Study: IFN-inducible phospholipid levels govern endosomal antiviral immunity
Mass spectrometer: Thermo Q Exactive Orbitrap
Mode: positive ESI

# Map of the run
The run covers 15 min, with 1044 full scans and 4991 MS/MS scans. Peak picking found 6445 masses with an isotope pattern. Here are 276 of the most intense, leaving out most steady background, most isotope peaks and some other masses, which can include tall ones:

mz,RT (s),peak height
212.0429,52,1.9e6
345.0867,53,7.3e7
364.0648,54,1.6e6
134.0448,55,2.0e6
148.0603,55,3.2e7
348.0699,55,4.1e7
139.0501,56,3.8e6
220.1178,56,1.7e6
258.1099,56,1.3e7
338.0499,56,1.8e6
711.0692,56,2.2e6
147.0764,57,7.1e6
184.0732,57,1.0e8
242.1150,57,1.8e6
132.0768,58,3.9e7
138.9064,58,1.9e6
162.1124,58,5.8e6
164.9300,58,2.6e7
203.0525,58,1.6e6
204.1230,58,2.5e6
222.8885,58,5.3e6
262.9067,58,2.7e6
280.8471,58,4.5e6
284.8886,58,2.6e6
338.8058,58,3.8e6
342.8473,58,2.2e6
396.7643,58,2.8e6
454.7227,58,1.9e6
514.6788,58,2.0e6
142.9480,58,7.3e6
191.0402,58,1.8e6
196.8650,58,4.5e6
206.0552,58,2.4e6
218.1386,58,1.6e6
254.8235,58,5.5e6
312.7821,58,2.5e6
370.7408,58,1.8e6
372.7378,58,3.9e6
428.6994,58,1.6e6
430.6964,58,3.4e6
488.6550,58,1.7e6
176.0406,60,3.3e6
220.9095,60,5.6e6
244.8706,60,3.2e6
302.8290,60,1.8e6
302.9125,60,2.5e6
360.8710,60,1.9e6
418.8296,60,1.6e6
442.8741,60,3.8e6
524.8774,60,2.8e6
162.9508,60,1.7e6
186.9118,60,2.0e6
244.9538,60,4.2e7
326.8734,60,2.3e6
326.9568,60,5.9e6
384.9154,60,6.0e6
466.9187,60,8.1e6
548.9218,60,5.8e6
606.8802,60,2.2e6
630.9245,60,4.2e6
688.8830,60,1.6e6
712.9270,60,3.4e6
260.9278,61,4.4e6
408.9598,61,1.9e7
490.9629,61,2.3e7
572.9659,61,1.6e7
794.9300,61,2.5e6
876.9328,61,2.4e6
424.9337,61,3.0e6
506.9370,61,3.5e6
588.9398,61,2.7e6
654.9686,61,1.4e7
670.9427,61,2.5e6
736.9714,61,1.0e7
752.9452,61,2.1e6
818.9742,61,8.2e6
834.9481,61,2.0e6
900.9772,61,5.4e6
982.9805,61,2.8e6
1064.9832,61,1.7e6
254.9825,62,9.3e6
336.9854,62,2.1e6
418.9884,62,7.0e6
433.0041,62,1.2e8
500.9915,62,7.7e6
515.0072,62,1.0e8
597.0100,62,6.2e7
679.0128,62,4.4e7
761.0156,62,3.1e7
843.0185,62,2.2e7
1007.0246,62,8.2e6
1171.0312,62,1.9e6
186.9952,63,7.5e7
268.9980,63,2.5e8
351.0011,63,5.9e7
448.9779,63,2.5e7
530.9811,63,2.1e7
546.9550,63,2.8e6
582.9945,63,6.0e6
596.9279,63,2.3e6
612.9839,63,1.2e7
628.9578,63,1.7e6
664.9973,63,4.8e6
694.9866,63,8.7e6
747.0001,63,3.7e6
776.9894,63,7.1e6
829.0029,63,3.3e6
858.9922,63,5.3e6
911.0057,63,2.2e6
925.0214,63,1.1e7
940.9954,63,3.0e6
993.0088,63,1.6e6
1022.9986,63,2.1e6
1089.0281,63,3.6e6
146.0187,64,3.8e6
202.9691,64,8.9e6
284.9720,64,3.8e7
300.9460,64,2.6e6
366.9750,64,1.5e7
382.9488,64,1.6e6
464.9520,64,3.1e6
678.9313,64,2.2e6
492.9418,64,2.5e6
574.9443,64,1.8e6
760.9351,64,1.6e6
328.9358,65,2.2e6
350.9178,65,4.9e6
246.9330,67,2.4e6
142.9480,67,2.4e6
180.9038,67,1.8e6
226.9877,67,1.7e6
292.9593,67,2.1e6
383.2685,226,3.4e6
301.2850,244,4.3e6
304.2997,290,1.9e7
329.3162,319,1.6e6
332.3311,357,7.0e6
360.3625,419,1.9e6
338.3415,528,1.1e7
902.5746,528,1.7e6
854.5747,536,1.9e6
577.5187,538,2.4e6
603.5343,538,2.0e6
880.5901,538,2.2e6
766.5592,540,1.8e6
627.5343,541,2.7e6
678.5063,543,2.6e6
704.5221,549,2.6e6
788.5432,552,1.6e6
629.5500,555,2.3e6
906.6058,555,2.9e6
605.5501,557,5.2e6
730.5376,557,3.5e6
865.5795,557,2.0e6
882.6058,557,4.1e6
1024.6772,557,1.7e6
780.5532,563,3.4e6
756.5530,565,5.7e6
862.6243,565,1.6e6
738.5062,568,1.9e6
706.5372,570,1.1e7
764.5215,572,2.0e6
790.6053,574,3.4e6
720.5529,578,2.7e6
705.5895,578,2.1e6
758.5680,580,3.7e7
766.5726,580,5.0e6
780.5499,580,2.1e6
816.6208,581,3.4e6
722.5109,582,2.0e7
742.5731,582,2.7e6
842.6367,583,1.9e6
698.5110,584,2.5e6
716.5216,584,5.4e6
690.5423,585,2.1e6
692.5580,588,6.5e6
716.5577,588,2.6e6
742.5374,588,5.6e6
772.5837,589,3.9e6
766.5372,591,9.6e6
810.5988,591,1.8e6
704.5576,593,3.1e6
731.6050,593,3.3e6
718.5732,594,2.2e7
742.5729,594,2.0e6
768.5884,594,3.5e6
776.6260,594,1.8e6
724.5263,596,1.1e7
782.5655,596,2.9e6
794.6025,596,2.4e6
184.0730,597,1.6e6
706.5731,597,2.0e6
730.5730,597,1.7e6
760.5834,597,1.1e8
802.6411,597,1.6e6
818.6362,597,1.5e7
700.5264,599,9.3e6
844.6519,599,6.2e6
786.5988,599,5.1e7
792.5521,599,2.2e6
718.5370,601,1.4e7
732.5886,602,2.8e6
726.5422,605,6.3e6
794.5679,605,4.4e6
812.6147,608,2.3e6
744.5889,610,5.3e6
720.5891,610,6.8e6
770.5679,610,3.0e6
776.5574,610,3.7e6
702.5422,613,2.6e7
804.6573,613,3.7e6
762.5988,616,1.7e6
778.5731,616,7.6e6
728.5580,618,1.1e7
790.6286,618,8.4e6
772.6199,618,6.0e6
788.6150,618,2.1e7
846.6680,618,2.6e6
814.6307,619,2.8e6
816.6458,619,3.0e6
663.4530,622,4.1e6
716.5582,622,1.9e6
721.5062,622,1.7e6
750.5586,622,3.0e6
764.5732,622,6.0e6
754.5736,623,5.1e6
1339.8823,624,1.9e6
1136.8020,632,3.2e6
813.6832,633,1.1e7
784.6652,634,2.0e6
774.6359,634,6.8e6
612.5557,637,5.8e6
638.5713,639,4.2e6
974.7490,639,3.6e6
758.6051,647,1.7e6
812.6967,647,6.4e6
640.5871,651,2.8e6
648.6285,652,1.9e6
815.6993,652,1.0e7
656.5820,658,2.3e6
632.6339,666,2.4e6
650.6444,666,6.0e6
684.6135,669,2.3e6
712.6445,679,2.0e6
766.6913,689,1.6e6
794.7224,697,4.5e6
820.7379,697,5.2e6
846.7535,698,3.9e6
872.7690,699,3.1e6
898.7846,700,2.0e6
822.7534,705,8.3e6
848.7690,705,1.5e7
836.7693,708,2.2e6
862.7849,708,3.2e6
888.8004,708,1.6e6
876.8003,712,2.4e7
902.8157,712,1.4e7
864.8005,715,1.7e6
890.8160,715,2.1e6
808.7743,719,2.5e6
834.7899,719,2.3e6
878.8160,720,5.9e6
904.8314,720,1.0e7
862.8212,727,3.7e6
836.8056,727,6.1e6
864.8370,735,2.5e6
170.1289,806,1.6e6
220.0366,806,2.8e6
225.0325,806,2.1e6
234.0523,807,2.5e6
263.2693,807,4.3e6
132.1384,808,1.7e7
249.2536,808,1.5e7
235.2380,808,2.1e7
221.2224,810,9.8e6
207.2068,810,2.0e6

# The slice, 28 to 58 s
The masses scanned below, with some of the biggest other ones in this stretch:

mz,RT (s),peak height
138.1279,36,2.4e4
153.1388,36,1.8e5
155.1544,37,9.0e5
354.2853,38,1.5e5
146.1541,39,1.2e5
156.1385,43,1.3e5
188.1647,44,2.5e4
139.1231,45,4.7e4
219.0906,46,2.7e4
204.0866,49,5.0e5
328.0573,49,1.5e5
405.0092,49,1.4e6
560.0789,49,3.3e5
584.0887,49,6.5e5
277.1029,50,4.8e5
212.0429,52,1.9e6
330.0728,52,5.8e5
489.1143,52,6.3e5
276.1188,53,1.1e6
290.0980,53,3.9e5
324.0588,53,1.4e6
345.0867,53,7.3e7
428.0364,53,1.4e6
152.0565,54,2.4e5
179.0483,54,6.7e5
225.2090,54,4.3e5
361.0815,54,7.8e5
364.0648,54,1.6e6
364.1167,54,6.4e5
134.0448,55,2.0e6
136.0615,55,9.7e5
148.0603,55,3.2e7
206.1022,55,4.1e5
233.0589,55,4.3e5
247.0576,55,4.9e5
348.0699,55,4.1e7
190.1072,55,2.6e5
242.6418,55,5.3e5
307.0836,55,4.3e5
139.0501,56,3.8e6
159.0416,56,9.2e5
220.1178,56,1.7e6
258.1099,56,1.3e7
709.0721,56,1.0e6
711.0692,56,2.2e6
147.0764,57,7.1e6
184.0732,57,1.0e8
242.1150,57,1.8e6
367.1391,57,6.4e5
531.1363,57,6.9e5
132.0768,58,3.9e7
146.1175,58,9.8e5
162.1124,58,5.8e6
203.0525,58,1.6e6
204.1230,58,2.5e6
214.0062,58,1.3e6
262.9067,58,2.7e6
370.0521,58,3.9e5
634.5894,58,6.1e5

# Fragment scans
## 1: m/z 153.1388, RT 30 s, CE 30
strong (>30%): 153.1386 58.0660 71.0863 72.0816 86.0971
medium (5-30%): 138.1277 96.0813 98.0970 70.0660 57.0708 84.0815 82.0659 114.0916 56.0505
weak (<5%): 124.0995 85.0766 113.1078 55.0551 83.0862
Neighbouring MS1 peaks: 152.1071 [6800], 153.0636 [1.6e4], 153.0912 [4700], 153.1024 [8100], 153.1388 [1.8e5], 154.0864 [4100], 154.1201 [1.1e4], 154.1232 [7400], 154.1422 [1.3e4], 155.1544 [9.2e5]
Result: Ion formula C9H17N2+; adduct and structure open.
Peak assignments:
  m/z 55.0551 C4H7+ (C5H10N2 lost)
  m/z 56.0505 C3H6N+ (C6H11N lost)
  m/z 57.0708 C4H9+ (C5H8N2 lost)
  m/z 58.0660 C3H8N+ (C6H9N lost)
  m/z 70.0660 C4H8N+ (C5H9N lost)
  m/z 71.0863 C5H11+ (C4H6N2 lost)
  m/z 72.0816 C4H10N+ (C5H7N lost)
  m/z 82.0659 C5H8N+ (C4H9N lost)
  m/z 83.0862 C6H11+ (C3H6N2 lost)
  m/z 84.0815 C5H10N+ (C4H7N lost)
  m/z 85.0766 C4H9N2+ (C5H8 lost)
  m/z 86.0971 C5H12N+ (C4H5N lost)
  m/z 96.0813 C6H10N+ (C3H7N lost)
  m/z 98.0970 C6H12N+ (C3H5N lost)
  m/z 113.1078 C6H13N2+ (C3H4 lost)
  m/z 153.1386 C9H17N2+ (precursor)

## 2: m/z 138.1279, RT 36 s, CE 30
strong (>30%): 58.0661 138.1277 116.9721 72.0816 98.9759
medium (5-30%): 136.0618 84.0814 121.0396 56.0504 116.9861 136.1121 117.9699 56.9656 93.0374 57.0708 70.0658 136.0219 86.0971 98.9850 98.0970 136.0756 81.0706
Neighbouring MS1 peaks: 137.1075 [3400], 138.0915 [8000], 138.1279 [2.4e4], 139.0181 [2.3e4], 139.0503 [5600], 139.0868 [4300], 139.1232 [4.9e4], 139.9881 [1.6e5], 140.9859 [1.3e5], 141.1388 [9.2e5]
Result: Ion formula C9H16N+; adduct and structure open.
Peak assignments:
  m/z 56.0504 C3H6N+ (C6H10 lost)
  m/z 57.0708 C4H9+ (C5H7N lost)
  m/z 58.0661 C3H8N+ (C6H8 lost)
  m/z 70.0658 C4H8N+ (C5H8 lost)
  m/z 72.0816 C4H10N+ (C5H6 lost)
  m/z 81.0706 C6H9+ (C3H7N lost)
  m/z 84.0814 C5H10N+ (C4H6 lost)
  m/z 86.0971 C5H12N+ (C4H4 lost)
  m/z 98.0970 C6H12N+ (C3H4 lost)
  m/z 138.1277 C9H16N+ (precursor)

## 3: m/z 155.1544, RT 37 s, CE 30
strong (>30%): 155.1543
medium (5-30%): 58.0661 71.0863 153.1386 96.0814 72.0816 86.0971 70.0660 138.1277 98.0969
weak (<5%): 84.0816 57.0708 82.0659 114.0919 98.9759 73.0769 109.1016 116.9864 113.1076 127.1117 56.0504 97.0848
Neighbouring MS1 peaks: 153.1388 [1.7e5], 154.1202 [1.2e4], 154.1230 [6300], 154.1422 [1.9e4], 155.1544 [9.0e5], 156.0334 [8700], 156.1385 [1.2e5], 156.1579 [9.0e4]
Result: Ion formula C9H19N2+; adduct and structure open.
Peak assignments:
  m/z 56.0504 C3H6N+ (C6H13N lost)
  m/z 57.0708 C4H9+ (C5H10N2 lost)
  m/z 58.0661 C3H8N+ (C6H11N lost)
  m/z 70.0660 C4H8N+ (C5H11N lost)
  m/z 71.0863 C5H11+ (C4H8N2 lost)
  m/z 72.0816 C4H10N+ (C5H9N lost)
  m/z 73.0769 C3H9N2+ (C6H10 lost)
  m/z 82.0659 C5H8N+ (C4H11N lost)
  m/z 84.0816 C5H10N+ (C4H9N lost)
  m/z 86.0971 C5H12N+ (C4H7N lost)
  m/z 96.0814 C6H10N+ (C3H9N lost)
  m/z 98.0969 C6H12N+ (C3H7N lost)
  m/z 109.1016 C8H13+ (CH6N2 lost)
  m/z 113.1076 C6H13N2+ (C3H6 lost)
  m/z 138.1277 C9H16N+ (NH3 lost)
  m/z 155.1543 C9H19N2+ (precursor)

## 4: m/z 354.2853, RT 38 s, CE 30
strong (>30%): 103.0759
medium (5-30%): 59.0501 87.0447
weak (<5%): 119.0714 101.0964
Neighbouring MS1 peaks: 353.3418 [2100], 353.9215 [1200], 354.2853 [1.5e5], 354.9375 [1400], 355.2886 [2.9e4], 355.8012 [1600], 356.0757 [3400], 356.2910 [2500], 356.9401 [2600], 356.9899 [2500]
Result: Likely formula C17H36O6 ([M+NH4]+, ion C17H40NO6+). Class: Organooxygen compounds.
Peak assignments:
  m/z 59.0501 C3H7O+
  m/z 87.0447 C4H7O2+
  m/z 101.0964 C6H13O+
  m/z 103.0759 C5H11O2+
  m/z 119.0714 C5H11O3+
Structure candidates for C17H36O6 [M+NH4]+, most likely first:
  CCCCOCCOCCOCOCCOCCOCCCC: 0.41
  not listed: 0.59

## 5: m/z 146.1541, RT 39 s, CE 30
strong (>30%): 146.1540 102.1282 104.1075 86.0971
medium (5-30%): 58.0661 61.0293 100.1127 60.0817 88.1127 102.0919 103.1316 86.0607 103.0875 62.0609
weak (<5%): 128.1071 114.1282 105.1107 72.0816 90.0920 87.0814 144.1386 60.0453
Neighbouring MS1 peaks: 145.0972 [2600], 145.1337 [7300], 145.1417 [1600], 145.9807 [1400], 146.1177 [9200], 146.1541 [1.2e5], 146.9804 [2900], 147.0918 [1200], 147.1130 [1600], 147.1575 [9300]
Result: Ion formula C8H20NO+; adduct and structure open. Class: Organonitrogen compounds.
Peak assignments:
  m/z 58.0661 C3H8N+ (C5H12O lost)
  m/z 60.0453 C2H6NO+ (C6H14 lost)
  m/z 60.0817 C3H10N+ (C5H10O lost)
  m/z 62.0609 C2H8NO+ (C6H12 lost)
  m/z 72.0816 C4H10N+ (C4H10O lost)
  m/z 86.0971 C5H12N+ (C3H8O lost)
  m/z 87.0814 C5H11O+ (C3H9N lost)
  m/z 88.1127 C5H14N+ (C3H6O lost)
  m/z 90.0920 C4H12NO+ (C4H8 lost)
  m/z 100.1127 C6H14N+ (C2H6O lost)
  m/z 102.0919 C5H12NO+ (C3H8 lost)
  m/z 102.1282 C6H16N+ (C2H4O lost)
  m/z 104.1075 C5H14NO+ (C3H6 lost)
  m/z 114.1282 C7H16N+ (CH4O lost)
  m/z 146.1540 C8H20NO+ (precursor)

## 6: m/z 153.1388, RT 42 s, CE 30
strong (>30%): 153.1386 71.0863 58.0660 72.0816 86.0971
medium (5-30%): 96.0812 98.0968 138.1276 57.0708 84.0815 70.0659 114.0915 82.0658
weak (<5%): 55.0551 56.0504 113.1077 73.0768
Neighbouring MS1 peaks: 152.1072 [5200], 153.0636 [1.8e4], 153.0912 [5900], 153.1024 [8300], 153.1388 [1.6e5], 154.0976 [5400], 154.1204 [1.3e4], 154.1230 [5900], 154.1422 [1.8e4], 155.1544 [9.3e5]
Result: Ion formula C9H17N2+; adduct and structure open.
Peak assignments:
  m/z 55.0551 C4H7+ (C5H10N2 lost)
  m/z 56.0504 C3H6N+ (C6H11N lost)
  m/z 57.0708 C4H9+ (C5H8N2 lost)
  m/z 58.0660 C3H8N+ (C6H9N lost)
  m/z 70.0659 C4H8N+ (C5H9N lost)
  m/z 71.0863 C5H11+ (C4H6N2 lost)
  m/z 72.0816 C4H10N+ (C5H7N lost)
  m/z 73.0768 C3H9N2+ (C6H8 lost)
  m/z 82.0658 C5H8N+ (C4H9N lost)
  m/z 84.0815 C5H10N+ (C4H7N lost)
  m/z 86.0971 C5H12N+ (C4H5N lost)
  m/z 96.0812 C6H10N+ (C3H7N lost)
  m/z 98.0968 C6H12N+ (C3H5N lost)
  m/z 113.1077 C6H13N2+ (C3H4 lost)
  m/z 153.1386 C9H17N2+ (precursor)

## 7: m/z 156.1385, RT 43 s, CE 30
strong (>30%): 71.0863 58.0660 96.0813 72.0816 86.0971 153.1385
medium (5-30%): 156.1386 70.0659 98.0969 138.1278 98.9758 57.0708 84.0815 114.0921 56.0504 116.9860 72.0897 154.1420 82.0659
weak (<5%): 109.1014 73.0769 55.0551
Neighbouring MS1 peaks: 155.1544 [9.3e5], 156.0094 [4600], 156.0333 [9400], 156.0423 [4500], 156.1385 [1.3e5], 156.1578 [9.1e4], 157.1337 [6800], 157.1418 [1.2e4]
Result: Likely formula C9H17NO ([M+H]+, ion C9H18NO+).
Peak assignments:
  m/z 55.0551 C4H7+ (C5H11NO lost)
  m/z 56.0504 C3H6N+ (C6H12O lost)
  m/z 57.0708 C4H9+ (C5H9NO lost)
  m/z 58.0660 C3H8N+ (C6H10O lost)
  m/z 70.0659 C4H8N+ (C5H10O lost)
  m/z 71.0863 C5H11+ (C4H7NO lost)
  m/z 72.0816 C4H10N+ (C5H8O lost)
  m/z 82.0659 C5H8N+ (C4H10O lost)
  m/z 84.0815 C5H10N+ (C4H8O lost)
  m/z 86.0971 C5H12N+ (C4H6O lost)
  m/z 96.0813 C6H10N+ (C3H8O lost)
  m/z 98.0969 C6H12N+ (C3H6O lost)
  m/z 109.1014 C8H13+ (CH5NO lost)
  m/z 114.0921 C6H12NO+ (C3H6 lost)
  m/z 138.1278 C9H16N+ (H2O lost)
  m/z 156.1386 C9H18NO+ (precursor)

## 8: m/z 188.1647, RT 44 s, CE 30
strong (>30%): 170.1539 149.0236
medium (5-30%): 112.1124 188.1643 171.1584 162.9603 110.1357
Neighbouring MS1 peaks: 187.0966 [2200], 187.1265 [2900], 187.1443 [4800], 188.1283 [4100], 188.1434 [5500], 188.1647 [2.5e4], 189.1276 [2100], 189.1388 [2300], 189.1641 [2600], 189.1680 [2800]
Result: Ion formula C10H22NO2+; adduct and structure open.
Peak assignments:
  m/z 112.1124 C7H14N+ (C3H8O2 lost)
  m/z 170.1539 C10H20NO+ (H2O lost)
  m/z 188.1643 C10H22NO2+ (precursor)

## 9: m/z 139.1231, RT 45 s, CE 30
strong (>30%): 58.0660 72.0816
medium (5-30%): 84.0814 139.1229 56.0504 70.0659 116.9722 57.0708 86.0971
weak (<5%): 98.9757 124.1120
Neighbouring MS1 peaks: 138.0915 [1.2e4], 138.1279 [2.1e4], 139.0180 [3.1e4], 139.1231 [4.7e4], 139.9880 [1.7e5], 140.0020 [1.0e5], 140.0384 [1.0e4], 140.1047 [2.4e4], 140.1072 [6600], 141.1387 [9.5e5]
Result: Ion formula C8H15N2+; adduct and structure open.
Peak assignments:
  m/z 56.0504 C3H6N+ (C5H9N lost)
  m/z 57.0708 C4H9+ (C4H6N2 lost)
  m/z 58.0660 C3H8N+ (C5H7N lost)
  m/z 70.0659 C4H8N+ (C4H7N lost)
  m/z 72.0816 C4H10N+ (C4H5N lost)
  m/z 84.0814 C5H10N+ (C3H5N lost)
  m/z 86.0971 C5H12N+ (C3H3N lost)
  m/z 139.1229 C8H15N2+ (precursor)

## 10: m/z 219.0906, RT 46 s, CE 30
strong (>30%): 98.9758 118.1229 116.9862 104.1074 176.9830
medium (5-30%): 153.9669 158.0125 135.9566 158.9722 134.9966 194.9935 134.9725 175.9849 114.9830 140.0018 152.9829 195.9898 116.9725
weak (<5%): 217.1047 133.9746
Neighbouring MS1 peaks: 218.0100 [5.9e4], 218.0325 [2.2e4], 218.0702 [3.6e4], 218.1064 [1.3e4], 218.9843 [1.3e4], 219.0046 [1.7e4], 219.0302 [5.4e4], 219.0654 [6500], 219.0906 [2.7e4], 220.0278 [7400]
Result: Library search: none. No formula scored well. Low-mass fragments fit 118.1229 C6H16NO+, 104.1074 C5H14NO+. Possible markers: 104.1074 (choline). The spectrum may be mixed.

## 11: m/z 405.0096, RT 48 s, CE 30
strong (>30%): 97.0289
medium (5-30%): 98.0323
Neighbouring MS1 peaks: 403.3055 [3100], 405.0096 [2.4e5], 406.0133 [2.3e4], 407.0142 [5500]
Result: Putatively Uridine 5'-diphosphate (C9H14N2O12P2, [M+H]+): O=P(O)(OCC1OC(n2ccc(=O)[nH]c2=O)C(O)C1O)OP(=O)(O)O. Belongs to Nucleosides, nucleotides, and analogues > Pyrimidine nucleotides.
Peak assignments:
  m/z 97.0289 C5H5O2+

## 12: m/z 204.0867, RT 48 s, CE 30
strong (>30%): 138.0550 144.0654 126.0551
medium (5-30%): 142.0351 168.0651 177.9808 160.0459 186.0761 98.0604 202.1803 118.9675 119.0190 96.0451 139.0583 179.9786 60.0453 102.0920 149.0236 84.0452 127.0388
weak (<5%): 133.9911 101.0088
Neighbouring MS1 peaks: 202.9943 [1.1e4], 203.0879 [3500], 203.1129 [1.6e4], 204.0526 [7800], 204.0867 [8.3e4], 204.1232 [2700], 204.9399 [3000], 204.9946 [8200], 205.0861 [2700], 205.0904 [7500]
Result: Ion formula C8H14NO5+; adduct and structure open.
Peak assignments:
  m/z 60.0453 C2H6NO+ (C6H8O4 lost)
  m/z 84.0452 C4H6NO+ (C4H8O4 lost)
  m/z 96.0451 C5H6NO+ (C3H8O4 lost)
  m/z 98.0604 C5H8NO+ (C3H6O4 lost)
  m/z 102.0920 C5H12NO+ (C3H2O4 lost)
  m/z 126.0551 C6H8NO2+ (C2H6O3 lost)
  m/z 127.0388 C6H7O3+ (C2H7NO2 lost)
  m/z 138.0550 C7H8NO2+
  m/z 144.0654 C6H10NO3+ (C2H4O2 lost)
  m/z 186.0761 C8H12NO4+ (H2O lost)

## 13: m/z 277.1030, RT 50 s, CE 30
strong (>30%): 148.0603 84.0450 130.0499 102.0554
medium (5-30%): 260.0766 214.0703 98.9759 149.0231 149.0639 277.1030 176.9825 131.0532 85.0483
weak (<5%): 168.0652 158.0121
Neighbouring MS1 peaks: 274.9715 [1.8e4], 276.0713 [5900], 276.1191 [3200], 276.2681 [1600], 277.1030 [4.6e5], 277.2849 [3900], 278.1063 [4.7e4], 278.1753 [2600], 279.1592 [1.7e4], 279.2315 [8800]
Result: C10H16N2O7, seen as [M+H]+. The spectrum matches .gamma.-Glutamyl-L-glutamic Acid, NC(CCC(=O)NC(CCC(=O)O)C(=O)O)C(=O)O (MSI level 2).
Peak assignments:
  m/z 84.0450 C4H6NO+ (C6H11NO6 lost)
  m/z 102.0554 C4H8NO2+ (*CCC(N)C(=O)O)
  m/z 130.0499 C5H8NO3+ (*C(=O)CCC(N)C(=O)O)
  m/z 148.0603 C5H10NO4+ (*NC(CCC(=O)O)C(=O)O)
  m/z 149.0231 C8H5O3+
  m/z 260.0766 C10H14NO7+ (NH3 lost)
  m/z 277.1030 C10H17N2O7+ (precursor)

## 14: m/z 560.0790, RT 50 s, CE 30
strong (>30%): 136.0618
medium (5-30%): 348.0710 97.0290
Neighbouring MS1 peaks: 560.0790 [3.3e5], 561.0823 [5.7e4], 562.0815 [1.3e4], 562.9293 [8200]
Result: [M+H]+ of C15H23N5O14P2: Adenosine 5'-diphosphoribose, Nc1ncnc2c1ncn2C1OC(COP(=O)(O)OP(=O)(O)OCC(O)C(O)C(O)C=O)C(O)C1O, or an isomer much like it.
Peak assignments:
  m/z 97.0290 C5H5O2+
Structure candidates for C15H23N5O14P2 [M+H]+, most likely first:
  Adenosine 5'-diphosphoribose, Nc1ncnc2c1ncn2C1OC(COP(=O)(O)OP(=O)(O)OCC2OC(O)C(O)C2O)C(O)C1O: 0.13
  not listed: 0.87

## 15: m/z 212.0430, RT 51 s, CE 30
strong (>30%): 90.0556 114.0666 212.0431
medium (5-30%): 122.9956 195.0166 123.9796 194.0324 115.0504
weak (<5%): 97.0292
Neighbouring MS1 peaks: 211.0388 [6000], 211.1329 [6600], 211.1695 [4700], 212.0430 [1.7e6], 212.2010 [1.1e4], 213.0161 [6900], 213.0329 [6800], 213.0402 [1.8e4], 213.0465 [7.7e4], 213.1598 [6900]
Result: Neutral formula C4H10N3O5P ([M+H]+); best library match Phosphocreatine, SMILES CN(CC(=O)O)C(=N)NP(=O)(O)O.
Peak assignments:
  m/z 90.0556 C3H8NO2+ (CH3N2O3P lost)
  m/z 114.0666 C4H8N3O+ (H3PO4 lost)
  m/z 115.0504 C4H7N2O2+ (*C(=N)N(C)CC(=O)O)
  m/z 123.9796 CH3NO4P+ (C3H8N2O lost)
  m/z 194.0324 C4H9N3O4P+ (H2O lost)
  m/z 195.0166 C4H8N2O5P+ (NH3 lost)
  m/z 212.0431 C4H11N3O5P+ (precursor)

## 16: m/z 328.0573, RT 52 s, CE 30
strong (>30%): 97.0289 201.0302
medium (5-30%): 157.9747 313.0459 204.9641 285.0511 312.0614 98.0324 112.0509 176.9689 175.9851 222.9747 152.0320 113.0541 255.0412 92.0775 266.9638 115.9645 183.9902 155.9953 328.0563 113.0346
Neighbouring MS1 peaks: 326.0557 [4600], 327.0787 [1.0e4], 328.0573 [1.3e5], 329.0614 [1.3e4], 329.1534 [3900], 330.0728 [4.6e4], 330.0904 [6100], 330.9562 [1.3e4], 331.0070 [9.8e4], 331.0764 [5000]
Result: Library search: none. No formula scored well. Low-mass fragments fit 113.0346 C4H5N2O2+, 112.0509 C4H6N3O+, 97.0289 C5H5O2+.

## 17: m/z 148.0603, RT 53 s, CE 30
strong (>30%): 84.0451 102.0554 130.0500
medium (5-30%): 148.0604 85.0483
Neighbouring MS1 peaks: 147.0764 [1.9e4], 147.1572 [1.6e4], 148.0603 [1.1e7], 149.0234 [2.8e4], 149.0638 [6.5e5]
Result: [M+H]+ of glutamic acid (C5H9NO4); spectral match. NC(CCC(=O)O)C(=O)O.
Peak assignments:
  m/z 84.0451 C4H6NO+ (CH2O2 + H2O lost)
  m/z 102.0554 C4H8NO2+ (CH2O2 lost)
  m/z 130.0500 C5H8NO3+ (H2O lost)
  m/z 148.0604 C5H10NO4+ (precursor)

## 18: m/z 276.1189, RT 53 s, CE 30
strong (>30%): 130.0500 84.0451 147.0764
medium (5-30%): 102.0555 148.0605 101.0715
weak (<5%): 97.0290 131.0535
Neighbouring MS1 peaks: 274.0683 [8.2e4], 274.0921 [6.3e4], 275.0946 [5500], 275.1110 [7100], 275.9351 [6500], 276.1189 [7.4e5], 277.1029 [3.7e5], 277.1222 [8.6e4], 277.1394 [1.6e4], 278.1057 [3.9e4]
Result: Glu-Gln, C10H17N3O6, [M+H]+, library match (level 2). SMILES C(CC(N)=O)C(NC(=O)C(N)CCC(=O)O)C(=O)O Alternative with the same formula: gamma-Glutamylglutamine (N=C(O)CCC(N=C(O)CCC(N)C(=O)O)C(=O)O). Belongs to Organic acids and derivatives / Carboxylic acids and derivatives.
Peak assignments:
  m/z 84.0451 C4H6NO+ (C6H12N2O5 lost)
  m/z 101.0715 C4H9N2O+ (C6H9NO5 lost)
  m/z 102.0555 C4H8NO2+ (C6H10N2O4 lost)
  m/z 130.0500 C5H8NO3+ (C5H10N2O3 lost)
  m/z 147.0764 C5H11N2O3+ (C5H7NO3 lost)
  m/z 148.0605 C5H10NO4+ (C5H8N2O2 lost)

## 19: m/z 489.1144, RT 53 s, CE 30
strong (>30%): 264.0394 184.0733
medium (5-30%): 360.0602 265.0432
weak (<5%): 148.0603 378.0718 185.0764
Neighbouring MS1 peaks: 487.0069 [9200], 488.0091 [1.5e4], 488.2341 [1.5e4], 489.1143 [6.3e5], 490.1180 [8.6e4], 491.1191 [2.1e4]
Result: [M+H]+ of Citicoline (C14H26N4O11P2); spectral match. C1(COP(=O)(O)OP(=O)([O-])OCC[N+](C)(C)C)OC(n2ccc(N)nc2=O)C(O)C1O.
Peak assignments:
  m/z 264.0394 C7H11N3O6P+
  m/z 360.0602 C12H15N3O8P+

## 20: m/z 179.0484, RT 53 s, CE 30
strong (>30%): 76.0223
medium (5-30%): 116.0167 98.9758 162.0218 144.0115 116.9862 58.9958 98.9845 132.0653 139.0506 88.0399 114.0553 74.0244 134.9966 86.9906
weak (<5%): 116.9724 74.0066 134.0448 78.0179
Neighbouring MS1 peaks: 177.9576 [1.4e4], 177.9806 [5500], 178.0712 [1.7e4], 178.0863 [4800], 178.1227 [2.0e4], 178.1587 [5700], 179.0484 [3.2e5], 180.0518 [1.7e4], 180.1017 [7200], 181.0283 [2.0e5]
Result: Likely Cys-gly, NC(CS)C(=O)NCC(=O)O or a close isomer (C5H10N2O3S, [M+H]+). Class: Carboxylic acids and derivatives.
Peak assignments:
  m/z 58.9958 C2H3S+ (C3H8N2O3 lost)
  m/z 74.0066 C2H4NS+ (C3H7NO3 lost)
  m/z 74.0244 C2H4NO2+ (C3H7NOS lost)
  m/z 76.0223 C2H6NS+ (C3H5NO3 lost)
  m/z 78.0179 CH4NO3+ (C4H7NS lost)
  m/z 86.9906 C3H3OS+ (C2H8N2O2 lost)
  m/z 88.0399 C3H6NO2+ (C2H5NOS lost)
  m/z 114.0553 C5H8NO2+ (H3NOS lost)
  m/z 116.0167 C4H6NOS+ (CH5NO2 lost)
  m/z 132.0653 C5H10NO3+ (HNS lost)
  m/z 144.0115 C5H6NO2S+ (H2O + NH3 lost)
  m/z 162.0218 C5H8NO3S+ (NH3 lost)

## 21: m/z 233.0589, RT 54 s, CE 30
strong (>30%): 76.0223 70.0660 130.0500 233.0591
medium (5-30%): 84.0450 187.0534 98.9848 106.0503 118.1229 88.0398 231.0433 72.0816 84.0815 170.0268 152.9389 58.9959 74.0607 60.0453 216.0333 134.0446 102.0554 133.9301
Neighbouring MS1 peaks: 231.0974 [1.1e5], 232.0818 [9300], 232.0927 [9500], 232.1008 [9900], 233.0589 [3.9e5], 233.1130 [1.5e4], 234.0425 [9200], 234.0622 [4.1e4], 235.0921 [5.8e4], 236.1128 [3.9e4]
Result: Ion formula probably C8H13N2O4S+. This spectrum alone may not be enough to confirm it.
Peak assignments:
  m/z 58.9959 C2H3S+ (C6H10N2O4 lost)
  m/z 60.0453 C2H6NO+ (C6H7NO3S lost)
  m/z 70.0660 C4H8N+ (C4H5NO4S lost)
  m/z 72.0816 C4H10N+ (C4H3NO4S lost)
  m/z 74.0607 C3H8NO+ (C5H5NO3S lost)
  m/z 76.0223 C2H6NS+ (C6H7NO4 lost)
  m/z 84.0450 C4H6NO+ (C4H7NO3S lost)
  m/z 84.0815 C5H10N+ (C3H3NO4S lost)
  m/z 88.0398 C3H6NO2+ (C5H7NO2S lost)
  m/z 102.0554 C4H8NO2+ (C4H5NO2S lost)
  m/z 106.0503 C3H8NO3+ (C5H5NOS lost)
  m/z 130.0500 C5H8NO3+ (C3H5NOS lost)
  m/z 134.0446 C4H8NO4+ (C4H5NS lost)
  m/z 170.0268 C7H8NO2S+ (CH5NO2 lost)
  m/z 187.0534 C7H11N2O2S+ (CH2O2 lost)
  m/z 216.0333 C8H10NO4S+ (NH3 lost)
  m/z 233.0591 C8H13N2O4S+ (precursor)

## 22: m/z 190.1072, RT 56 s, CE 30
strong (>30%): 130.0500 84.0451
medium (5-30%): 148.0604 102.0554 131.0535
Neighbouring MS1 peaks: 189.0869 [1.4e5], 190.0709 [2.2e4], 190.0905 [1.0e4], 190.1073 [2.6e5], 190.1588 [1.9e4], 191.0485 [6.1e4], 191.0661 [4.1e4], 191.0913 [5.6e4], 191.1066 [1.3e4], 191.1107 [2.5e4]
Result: Ion formula C8H16NO4+; adduct and structure open.
Peak assignments:
  m/z 84.0451 C4H6NO+ (C4H10O3 lost)
  m/z 102.0554 C4H8NO2+ (C4H8O2 lost)
  m/z 130.0500 C5H8NO3+ (C3H8O lost)
  m/z 148.0604 C5H10NO4+ (C3H6 lost)

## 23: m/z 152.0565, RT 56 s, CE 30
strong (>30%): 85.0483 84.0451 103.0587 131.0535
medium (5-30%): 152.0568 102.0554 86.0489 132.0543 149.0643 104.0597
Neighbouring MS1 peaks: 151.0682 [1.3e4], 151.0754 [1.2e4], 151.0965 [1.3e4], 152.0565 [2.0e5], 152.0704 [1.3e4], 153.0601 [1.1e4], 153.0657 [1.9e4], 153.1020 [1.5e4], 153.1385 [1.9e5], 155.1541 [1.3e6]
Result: Ion formula probably C5H6N5O+. This spectrum alone may not be enough to confirm it. Some main peaks are unassigned, so the spectrum may be mixed.

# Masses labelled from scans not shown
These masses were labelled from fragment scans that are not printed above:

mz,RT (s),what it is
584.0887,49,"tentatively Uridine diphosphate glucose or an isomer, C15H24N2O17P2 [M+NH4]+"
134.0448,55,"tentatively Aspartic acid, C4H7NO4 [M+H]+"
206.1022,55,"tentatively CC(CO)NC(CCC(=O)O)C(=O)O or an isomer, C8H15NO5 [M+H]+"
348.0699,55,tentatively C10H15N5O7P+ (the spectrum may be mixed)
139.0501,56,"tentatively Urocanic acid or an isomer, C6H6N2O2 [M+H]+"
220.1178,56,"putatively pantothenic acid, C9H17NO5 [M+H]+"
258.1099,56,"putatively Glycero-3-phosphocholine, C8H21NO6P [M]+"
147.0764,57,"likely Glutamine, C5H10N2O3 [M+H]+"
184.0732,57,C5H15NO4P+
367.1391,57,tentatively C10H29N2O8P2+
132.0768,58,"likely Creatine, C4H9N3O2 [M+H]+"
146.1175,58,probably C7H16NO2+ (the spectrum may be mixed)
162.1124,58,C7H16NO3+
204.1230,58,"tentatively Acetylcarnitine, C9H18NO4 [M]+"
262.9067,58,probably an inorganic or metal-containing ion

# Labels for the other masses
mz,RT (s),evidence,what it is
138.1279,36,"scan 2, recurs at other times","C9H16N+ (perhaps background, or a peak's tail)"
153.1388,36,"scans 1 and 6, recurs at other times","C9H17N2+ (perhaps background, or a peak's tail)"
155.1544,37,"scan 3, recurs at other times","C9H19N2+ (perhaps background, or a peak's tail)"
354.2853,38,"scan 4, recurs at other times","probably C17H36O6 [M+NH4]+ (perhaps background, or a peak's tail)"
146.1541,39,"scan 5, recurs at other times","C8H20NO+ (perhaps background, or a peak's tail)"
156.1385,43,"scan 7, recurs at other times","probably C9H17NO [M+H]+ (perhaps background, or a peak's tail)"
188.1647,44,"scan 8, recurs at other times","C10H22NO2+ (perhaps background, or a peak's tail)"
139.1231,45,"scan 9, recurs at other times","C8H15N2+ (perhaps background, or a peak's tail)"
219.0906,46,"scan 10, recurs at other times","unknown (perhaps background, or a peak's tail)"
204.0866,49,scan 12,C8H14NO5+
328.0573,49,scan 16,unknown
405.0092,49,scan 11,"putatively Uridine 5'-diphosphate, C9H14N2O12P2 [M+H]+"
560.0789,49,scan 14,"Adenosine 5'-diphosphoribose or an isomer, C15H23N5O14P2 [M+H]+"
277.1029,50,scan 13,"putatively .gamma.-Glutamyl-L-glutamic Acid, C10H16N2O7 [M+H]+"
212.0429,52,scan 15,"putatively Phosphocreatine, C4H10N3O5P [M+H]+"
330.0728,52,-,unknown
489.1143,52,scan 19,"putatively Citicoline, C14H26N4O11P2 [M+H]+"
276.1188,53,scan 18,"putatively Glu-Gln or an isomer, C10H17N3O6 [M+H]+"
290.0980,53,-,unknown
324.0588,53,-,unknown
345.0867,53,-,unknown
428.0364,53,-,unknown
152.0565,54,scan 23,tentatively C5H6N5O+ (the spectrum may be mixed)
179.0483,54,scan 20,"likely Cys-gly or an isomer, C5H10N2O3S [M+H]+"
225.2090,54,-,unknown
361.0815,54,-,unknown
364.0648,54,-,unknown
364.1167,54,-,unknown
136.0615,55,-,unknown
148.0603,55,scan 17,"putatively glutamic acid, C5H9NO4 [M+H]+"
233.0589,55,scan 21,tentatively C8H13N2O4S+
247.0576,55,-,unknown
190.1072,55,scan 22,C8H16NO4+
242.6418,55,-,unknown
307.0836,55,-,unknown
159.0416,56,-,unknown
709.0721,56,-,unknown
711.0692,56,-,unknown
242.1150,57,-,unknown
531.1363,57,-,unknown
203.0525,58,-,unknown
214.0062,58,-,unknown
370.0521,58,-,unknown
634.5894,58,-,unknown